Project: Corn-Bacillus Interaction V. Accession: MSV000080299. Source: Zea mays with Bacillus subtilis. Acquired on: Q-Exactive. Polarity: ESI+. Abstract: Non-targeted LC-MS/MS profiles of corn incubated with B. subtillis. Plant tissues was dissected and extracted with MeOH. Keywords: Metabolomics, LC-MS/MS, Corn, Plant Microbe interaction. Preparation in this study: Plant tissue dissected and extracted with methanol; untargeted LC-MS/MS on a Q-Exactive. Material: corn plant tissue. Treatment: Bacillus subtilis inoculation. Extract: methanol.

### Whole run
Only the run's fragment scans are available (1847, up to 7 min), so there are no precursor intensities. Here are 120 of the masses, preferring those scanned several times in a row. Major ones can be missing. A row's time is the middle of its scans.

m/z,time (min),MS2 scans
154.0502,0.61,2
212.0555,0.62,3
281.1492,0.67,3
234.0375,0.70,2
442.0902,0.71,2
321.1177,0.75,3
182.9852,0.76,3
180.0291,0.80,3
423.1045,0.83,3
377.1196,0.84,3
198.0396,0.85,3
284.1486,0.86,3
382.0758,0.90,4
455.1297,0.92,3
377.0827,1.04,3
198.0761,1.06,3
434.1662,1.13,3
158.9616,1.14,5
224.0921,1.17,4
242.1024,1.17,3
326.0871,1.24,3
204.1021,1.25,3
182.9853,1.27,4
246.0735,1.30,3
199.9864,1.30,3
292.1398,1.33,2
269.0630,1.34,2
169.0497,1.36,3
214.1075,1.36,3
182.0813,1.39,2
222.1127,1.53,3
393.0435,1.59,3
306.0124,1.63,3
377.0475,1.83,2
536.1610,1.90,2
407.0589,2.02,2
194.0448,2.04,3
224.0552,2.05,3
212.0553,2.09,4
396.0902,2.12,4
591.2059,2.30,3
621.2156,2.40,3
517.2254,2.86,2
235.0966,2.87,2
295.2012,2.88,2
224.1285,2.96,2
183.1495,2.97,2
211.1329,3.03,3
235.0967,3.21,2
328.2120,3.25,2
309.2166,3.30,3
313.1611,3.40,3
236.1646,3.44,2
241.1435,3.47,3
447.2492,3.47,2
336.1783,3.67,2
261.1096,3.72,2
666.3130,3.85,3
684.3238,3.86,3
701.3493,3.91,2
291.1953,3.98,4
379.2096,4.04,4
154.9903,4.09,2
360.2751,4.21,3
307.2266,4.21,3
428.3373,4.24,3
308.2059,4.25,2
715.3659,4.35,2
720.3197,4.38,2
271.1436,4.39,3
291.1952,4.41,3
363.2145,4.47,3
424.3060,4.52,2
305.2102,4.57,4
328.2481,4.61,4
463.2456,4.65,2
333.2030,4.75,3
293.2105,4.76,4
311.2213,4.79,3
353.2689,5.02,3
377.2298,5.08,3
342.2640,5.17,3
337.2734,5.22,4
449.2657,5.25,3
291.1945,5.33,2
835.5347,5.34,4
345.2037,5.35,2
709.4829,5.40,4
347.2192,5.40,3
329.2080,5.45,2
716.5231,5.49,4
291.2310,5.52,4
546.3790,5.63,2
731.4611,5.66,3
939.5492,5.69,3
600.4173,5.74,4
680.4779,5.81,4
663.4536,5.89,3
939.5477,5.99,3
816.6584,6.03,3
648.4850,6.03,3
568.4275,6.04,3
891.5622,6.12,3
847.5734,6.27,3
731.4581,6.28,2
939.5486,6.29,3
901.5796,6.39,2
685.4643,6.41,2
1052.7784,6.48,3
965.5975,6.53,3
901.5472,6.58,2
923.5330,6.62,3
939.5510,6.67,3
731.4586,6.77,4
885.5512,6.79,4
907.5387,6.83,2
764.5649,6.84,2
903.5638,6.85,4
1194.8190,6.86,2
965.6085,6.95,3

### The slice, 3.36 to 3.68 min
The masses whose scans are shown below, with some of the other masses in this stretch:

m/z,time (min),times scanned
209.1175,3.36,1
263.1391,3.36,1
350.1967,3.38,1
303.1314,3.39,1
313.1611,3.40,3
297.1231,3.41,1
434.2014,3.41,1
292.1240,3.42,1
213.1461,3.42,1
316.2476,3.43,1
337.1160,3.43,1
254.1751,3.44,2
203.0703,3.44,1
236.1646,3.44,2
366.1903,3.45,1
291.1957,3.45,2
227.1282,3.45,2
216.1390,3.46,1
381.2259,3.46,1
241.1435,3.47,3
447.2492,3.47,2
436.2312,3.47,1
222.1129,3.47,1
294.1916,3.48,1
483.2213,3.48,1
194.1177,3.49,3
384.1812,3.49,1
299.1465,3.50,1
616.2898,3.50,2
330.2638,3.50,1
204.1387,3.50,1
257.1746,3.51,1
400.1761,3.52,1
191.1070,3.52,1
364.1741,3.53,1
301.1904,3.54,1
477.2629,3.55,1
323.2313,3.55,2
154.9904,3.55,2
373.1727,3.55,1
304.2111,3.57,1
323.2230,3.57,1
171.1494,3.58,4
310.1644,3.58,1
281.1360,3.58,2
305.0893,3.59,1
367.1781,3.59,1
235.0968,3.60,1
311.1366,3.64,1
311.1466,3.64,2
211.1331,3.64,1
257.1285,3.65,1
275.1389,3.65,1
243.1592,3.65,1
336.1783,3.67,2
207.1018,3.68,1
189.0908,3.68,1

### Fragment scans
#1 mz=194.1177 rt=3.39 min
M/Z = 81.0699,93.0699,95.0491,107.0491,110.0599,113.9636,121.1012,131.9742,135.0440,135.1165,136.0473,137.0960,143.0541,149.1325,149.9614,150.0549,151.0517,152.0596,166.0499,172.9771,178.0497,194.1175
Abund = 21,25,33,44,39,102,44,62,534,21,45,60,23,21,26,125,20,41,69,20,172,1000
Ion C11H16NO2+, likely [M+H]+ of C11H15NO2; structure open. Estimated probability 0.72.
Annotated peaks: m/z 93.0699 C7H9+ | m/z 95.0491 C6H7O+ | m/z 107.0491 C7H7O+ | m/z 110.0599 C6H8NO+ | m/z 121.1012 C9H13+ | m/z 135.0440 C8H7O2+ | m/z 137.0960 C9H13O+ | m/z 150.0549 C8H8NO2+ | m/z 194.1175 precursor

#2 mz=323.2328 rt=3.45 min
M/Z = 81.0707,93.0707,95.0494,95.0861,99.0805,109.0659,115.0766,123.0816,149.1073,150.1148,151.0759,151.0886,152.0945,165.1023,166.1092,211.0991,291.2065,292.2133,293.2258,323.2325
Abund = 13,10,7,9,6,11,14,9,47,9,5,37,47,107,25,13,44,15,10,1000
Ion formula probably C18H31N2O3+. Estimated probability 0.51.
Annotated peaks: m/z 81.0707 C6H9+ | m/z 93.0707 C7H9+ | m/z 95.0494 C6H7O+ | m/z 95.0861 C7H11+ | m/z 99.0805 C6H11O+ | m/z 149.1073 C9H13N2+ | m/z 151.0759 C9H11O2+ | m/z 152.0945 C8H12N2O+• | m/z 165.1023 C9H13N2O+ | m/z 166.1092 C9H14N2O+• | m/z 291.2065 C17H27N2O2+ | m/z 292.2133 C17H28N2O2+• | m/z 323.2325 precursor

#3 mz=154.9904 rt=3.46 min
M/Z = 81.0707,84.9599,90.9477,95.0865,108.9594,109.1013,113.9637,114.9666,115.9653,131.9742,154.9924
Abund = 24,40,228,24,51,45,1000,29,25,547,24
Likely inorganic or metal-containing ion. Estimated probability 0.80.

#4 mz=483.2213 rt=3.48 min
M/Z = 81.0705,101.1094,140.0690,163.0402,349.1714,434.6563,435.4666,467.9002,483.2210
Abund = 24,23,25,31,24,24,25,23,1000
Composition C22H36NaO10+; not identified further. Another ion of the same compound would help confirm this.

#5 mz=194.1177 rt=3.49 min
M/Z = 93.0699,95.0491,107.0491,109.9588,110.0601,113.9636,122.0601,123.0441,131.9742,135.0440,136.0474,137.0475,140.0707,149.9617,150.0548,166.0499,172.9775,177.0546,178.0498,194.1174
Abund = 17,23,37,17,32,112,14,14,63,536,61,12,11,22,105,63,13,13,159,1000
Ion C11H16NO2+, likely [M+H]+ of C11H15NO2; structure open. Estimated probability 0.74.
Annotated peaks: m/z 95.0491 C6H7O+ | m/z 107.0491 C7H7O+ | m/z 110.0601 C6H8NO+ | m/z 135.0440 C8H7O2+ | m/z 150.0548 C8H8NO2+ | m/z 194.1174 precursor

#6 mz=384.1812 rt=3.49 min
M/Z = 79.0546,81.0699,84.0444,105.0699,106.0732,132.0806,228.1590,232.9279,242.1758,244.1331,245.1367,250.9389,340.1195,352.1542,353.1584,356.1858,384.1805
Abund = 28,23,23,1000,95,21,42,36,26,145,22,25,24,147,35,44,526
Precursor loses CH4O to 352.1542. Fragments with one fitting formula: 105.0699 C8H9+. Tentative formulas, best first: C22H26NO5+, score 0.45.

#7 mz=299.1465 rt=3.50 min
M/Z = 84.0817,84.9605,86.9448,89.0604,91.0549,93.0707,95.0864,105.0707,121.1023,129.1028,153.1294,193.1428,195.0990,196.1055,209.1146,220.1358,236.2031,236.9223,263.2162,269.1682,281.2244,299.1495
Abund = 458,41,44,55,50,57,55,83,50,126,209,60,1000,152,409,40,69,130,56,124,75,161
Fragments with one fitting formula: 129.1028 C6H13N2O+, 105.0707 C8H9+, 95.0864 C7H11+, 93.0707 C7H9+, 89.0604 C4H9O2+, 84.0817 C5H10N+. Often a marker: 84.0817 (lysine or pipecolate immonium); isomers are possible. Tentative formulas, best first: C11H19N6O4+, score 0.12.

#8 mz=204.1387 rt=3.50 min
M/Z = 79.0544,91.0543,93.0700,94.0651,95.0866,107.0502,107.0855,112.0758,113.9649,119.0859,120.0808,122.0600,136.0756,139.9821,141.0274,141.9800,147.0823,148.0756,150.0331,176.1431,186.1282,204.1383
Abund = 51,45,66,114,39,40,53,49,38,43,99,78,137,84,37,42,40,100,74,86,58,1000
Ion formula probably C13H18NO+. Another ion of the same compound would help confirm this. Estimated probability 0.73.
Annotated peaks: m/z 79.0544 C6H7+ | m/z 91.0543 C7H7+ | m/z 93.0700 C7H9+ | m/z 94.0651 C6H8N+ | m/z 107.0855 C8H11+ | m/z 112.0758 C6H10NO+ | m/z 119.0859 C9H11+ | m/z 120.0808 C8H10N+ | m/z 122.0600 C7H8NO+ | m/z 136.0756 C8H10NO+ | m/z 148.0756 C9H10NO+ | m/z 176.1431 C12H18N+ | m/z 186.1282 C13H16N+ | m/z 204.1383 precursor

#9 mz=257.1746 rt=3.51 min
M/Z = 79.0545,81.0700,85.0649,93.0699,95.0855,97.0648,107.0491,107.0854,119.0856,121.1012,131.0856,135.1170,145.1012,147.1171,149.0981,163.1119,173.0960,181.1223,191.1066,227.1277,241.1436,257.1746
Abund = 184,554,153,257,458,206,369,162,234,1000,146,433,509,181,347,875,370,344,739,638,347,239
Composition C14H25O4+; not identified further. Estimated probability 0.99.
Annotated peaks: m/z 79.0545 C6H7+ | m/z 81.0700 C6H9+ | m/z 85.0649 C5H9O+ | m/z 93.0699 C7H9+ | m/z 95.0855 C7H11+ | m/z 97.0648 C6H9O+ | m/z 107.0491 C7H7O+ | m/z 107.0854 C8H11+ | m/z 119.0856 C9H11+ | m/z 121.1012 C9H13+ | m/z 131.0856 C10H11+ | m/z 135.1170 C10H15+ | m/z 145.1012 C11H13+ | m/z 147.1171 C11H15+ | m/z 163.1119 C11H15O+ | m/z 173.0960 C12H13O+ | m/z 181.1223 C11H17O2+ | m/z 191.1066 C12H15O2+ | m/z 227.1277 C12H19O4+ | m/z 241.1436 C13H21O4+ | m/z 257.1746 precursor

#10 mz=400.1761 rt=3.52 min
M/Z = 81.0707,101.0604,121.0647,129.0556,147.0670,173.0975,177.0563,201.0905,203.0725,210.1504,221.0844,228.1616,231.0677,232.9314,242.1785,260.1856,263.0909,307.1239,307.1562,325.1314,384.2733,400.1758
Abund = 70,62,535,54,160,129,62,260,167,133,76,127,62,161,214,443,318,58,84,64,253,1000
Fragments with one fitting formula: 129.0556 C6H9O3+, 101.0604 C5H9O2+, 81.0707 C6H9+.

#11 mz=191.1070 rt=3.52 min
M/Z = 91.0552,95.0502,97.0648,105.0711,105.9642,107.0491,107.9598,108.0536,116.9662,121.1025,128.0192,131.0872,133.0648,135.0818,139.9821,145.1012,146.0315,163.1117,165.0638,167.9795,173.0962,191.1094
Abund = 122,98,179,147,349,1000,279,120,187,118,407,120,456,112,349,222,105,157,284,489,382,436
Composition C12H15O2+; not identified further. Another ion of the same compound would help confirm this.

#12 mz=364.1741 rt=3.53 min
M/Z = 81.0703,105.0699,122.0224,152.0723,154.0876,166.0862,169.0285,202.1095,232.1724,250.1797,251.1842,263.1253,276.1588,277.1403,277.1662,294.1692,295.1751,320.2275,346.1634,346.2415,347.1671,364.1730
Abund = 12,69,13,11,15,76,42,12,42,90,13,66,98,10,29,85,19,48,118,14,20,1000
Precursor loses H2O to 346.1634. Fragments with one fitting formula: 105.0699 C8H9+, 81.0703 C6H9+.

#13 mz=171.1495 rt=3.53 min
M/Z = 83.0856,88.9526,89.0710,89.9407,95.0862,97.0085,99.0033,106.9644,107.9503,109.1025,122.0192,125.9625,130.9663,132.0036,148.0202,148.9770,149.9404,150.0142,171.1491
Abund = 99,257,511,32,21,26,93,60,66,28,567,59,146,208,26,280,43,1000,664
Ion formula probably C9H19N2O+. This spectrum alone may not be enough to confirm it. Much of the strong signal is not assigned to this ion.

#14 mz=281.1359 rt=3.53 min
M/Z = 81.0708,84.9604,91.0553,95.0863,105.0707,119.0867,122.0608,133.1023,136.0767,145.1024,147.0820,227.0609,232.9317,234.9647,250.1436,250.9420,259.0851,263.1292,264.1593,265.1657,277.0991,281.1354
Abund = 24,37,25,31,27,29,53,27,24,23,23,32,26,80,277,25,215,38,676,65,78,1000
Composition C13H22NaO5+; not identified further. A better scan would help confirm this. Much of the strong signal is not assigned to this ion.

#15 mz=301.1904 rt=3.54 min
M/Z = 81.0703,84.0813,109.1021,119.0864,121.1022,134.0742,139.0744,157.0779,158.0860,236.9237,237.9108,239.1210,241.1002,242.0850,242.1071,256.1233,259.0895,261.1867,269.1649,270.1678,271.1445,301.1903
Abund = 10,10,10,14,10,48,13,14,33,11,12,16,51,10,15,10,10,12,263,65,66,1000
Ion formula probably C18H25N2O2+. Estimated probability 0.57.
Annotated peaks: m/z 119.0864 C9H11+ | m/z 139.0744 C8H11O2+ | m/z 269.1649 C17H21N2O+ | m/z 271.1445 C16H19N2O2+ | m/z 301.1903 precursor

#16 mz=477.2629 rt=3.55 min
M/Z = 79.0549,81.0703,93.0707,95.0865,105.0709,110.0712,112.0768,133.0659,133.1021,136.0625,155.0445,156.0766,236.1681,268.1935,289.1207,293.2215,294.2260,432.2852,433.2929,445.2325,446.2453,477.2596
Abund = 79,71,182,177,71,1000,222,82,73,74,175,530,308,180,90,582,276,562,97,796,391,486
Fragments with one fitting formula: 155.0445 C6H7N2O3+, 133.1021 C10H13+, 95.0865 C7H11+, 93.0707 C7H9+, 81.0703 C6H9+, 79.0549 C6H7+.

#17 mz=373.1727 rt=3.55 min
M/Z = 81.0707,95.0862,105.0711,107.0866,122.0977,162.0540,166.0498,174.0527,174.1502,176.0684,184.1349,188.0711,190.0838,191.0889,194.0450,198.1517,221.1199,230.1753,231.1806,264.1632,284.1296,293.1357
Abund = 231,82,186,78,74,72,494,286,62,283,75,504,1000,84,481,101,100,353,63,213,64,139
Fragments with one fitting formula: 95.0862 C7H11+, 81.0707 C6H9+.

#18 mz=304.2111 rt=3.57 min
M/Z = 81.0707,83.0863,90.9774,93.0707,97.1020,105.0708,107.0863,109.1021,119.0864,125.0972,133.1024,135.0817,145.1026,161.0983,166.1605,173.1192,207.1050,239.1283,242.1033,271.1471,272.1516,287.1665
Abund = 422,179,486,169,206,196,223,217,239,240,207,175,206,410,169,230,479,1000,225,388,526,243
Ion formula probably C15H30NO5+. Another ion of the same compound would help confirm this. Much of the strong signal is not assigned to this ion.

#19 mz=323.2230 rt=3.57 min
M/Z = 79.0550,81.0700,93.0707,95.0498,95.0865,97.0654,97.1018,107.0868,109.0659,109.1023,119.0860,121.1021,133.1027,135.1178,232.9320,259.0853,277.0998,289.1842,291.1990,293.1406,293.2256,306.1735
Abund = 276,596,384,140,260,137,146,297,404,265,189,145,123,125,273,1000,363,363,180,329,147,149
Fragments with one fitting formula: 135.1178 C10H15+, 121.1021 C9H13+, 119.0860 C9H11+, 97.1018 C7H13+, 97.0654 C6H9O+, 95.0865 C7H11+, 95.0498 C6H7O+, 93.0707 C7H9+, 81.0700 C6H9+, 79.0550 C6H7+.

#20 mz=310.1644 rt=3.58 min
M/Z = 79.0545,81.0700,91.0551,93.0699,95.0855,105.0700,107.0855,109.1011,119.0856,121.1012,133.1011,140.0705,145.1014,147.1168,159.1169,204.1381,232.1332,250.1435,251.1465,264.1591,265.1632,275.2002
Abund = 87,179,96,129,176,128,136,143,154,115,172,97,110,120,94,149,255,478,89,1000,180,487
Composition C16H24NO5+; not identified further. Estimated probability 1.00.
Annotated peaks: m/z 79.0545 C6H7+ | m/z 81.0700 C6H9+ | m/z 91.0551 C7H7+ | m/z 93.0699 C7H9+ | m/z 95.0855 C7H11+ | m/z 105.0700 C8H9+ | m/z 107.0855 C8H11+ | m/z 109.1011 C8H13+ | m/z 119.0856 C9H11+ | m/z 121.1012 C9H13+ | m/z 133.1011 C10H13+ | m/z 140.0705 C7H10NO2+ | m/z 145.1014 C11H13+ | m/z 147.1168 C11H15+ | m/z 159.1169 C12H15+ | m/z 204.1381 C13H18NO+ | m/z 232.1332 C14H18NO2+ | m/z 250.1435 C14H20NO3+ | m/z 264.1591 C15H22NO3+

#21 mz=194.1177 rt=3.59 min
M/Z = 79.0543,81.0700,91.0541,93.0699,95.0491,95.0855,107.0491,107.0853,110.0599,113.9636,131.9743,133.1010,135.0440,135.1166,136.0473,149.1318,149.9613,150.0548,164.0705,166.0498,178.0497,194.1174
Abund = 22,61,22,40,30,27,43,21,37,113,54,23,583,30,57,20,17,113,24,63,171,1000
Ion C11H16NO2+, likely [M+H]+ of C11H15NO2; structure open. Estimated probability 0.72.
Annotated peaks: m/z 81.0700 C6H9+ | m/z 93.0699 C7H9+ | m/z 95.0491 C6H7O+ | m/z 95.0855 C7H11+ | m/z 107.0491 C7H7O+ | m/z 110.0599 C6H8NO+ | m/z 135.0440 C8H7O2+ | m/z 135.1166 C10H15+ | m/z 150.0548 C8H8NO2+ | m/z 164.0705 C9H10NO2+ | m/z 194.1174 precursor

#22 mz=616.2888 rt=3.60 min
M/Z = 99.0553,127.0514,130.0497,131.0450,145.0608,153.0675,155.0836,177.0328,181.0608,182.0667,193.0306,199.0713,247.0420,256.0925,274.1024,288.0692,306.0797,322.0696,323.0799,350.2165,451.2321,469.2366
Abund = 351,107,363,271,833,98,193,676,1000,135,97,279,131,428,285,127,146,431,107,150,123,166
Fragments with one fitting formula: 145.0608 C5H9N2O3+, 130.0497 C5H8NO3+, 99.0553 C4H7N2O+.

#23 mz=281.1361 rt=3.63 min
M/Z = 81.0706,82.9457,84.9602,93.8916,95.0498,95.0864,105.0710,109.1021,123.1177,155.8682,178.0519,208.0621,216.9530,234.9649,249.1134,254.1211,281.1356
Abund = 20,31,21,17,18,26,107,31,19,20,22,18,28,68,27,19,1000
Composition C13H22NaO5+; not identified further. A better scan would help confirm this.

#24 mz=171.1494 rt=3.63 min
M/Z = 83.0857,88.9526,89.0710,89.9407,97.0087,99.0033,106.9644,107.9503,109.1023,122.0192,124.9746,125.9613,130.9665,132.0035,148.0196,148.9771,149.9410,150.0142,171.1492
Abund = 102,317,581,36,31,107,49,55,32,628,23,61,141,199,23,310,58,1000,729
Ion formula probably C9H19N2O+. This spectrum alone may not be enough to confirm it. Much of the strong signal is not assigned to this ion.

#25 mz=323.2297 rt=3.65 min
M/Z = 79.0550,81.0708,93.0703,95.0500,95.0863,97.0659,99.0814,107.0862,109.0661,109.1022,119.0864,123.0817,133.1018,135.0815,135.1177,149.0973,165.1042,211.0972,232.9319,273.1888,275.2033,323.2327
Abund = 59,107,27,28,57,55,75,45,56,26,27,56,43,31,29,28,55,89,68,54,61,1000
Fragments with one fitting formula: 119.0864 C9H11+, 107.0862 C8H11+, 99.0814 C6H11O+, 95.0863 C7H11+, 95.0500 C6H7O+, 93.0703 C7H9+, 81.0708 C6H9+, 79.0550 C6H7+.

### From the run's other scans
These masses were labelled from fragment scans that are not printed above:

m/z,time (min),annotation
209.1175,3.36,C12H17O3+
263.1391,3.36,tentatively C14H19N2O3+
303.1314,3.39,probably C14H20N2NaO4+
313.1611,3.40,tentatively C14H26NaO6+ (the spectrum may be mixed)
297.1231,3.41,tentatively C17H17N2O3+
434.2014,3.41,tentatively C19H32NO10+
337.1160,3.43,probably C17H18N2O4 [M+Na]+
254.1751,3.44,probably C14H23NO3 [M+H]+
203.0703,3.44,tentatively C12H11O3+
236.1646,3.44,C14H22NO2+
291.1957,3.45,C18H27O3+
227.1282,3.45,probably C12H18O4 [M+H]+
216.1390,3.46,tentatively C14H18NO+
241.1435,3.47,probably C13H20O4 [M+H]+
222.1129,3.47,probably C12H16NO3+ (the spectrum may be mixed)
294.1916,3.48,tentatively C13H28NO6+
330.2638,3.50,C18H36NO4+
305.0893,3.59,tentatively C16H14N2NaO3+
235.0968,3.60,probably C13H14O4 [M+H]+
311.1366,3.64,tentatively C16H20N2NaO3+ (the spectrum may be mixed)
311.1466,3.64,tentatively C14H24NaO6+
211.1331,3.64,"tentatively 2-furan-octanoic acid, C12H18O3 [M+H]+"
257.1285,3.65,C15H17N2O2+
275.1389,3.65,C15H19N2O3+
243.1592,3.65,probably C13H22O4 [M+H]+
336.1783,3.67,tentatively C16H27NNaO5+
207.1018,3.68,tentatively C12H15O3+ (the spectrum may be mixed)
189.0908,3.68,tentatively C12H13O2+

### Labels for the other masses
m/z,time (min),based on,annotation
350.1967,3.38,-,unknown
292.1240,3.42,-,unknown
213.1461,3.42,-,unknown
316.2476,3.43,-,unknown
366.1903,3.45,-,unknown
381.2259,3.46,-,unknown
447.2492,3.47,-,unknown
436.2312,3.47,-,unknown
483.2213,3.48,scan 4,probably C22H36NaO10+
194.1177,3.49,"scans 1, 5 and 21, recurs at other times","probably C11H15NO2 [M+H]+ (perhaps background, or a peak's tail)"
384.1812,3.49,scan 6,unknown
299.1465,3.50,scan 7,unknown
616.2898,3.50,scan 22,unknown
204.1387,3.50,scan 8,tentatively C13H18NO+
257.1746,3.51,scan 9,C14H25O4+
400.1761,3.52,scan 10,unknown
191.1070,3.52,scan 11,probably C12H15O2+
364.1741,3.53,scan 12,unknown
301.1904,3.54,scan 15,tentatively C18H25N2O2+
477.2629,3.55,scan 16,unknown
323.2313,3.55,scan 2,tentatively C18H31N2O3+
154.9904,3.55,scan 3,probably an inorganic or metal-containing ion
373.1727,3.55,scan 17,unknown
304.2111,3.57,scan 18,tentatively C15H30NO5+ (the spectrum may be mixed)
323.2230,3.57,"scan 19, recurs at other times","unknown (perhaps background, or a peak's tail)"
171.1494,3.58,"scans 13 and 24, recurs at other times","tentatively C9H19N2O+ (the spectrum may be mixed) (perhaps background, or a peak's tail)"
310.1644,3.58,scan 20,C16H24NO5+
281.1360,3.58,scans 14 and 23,probably C13H22NaO5+ (the spectrum may be mixed)
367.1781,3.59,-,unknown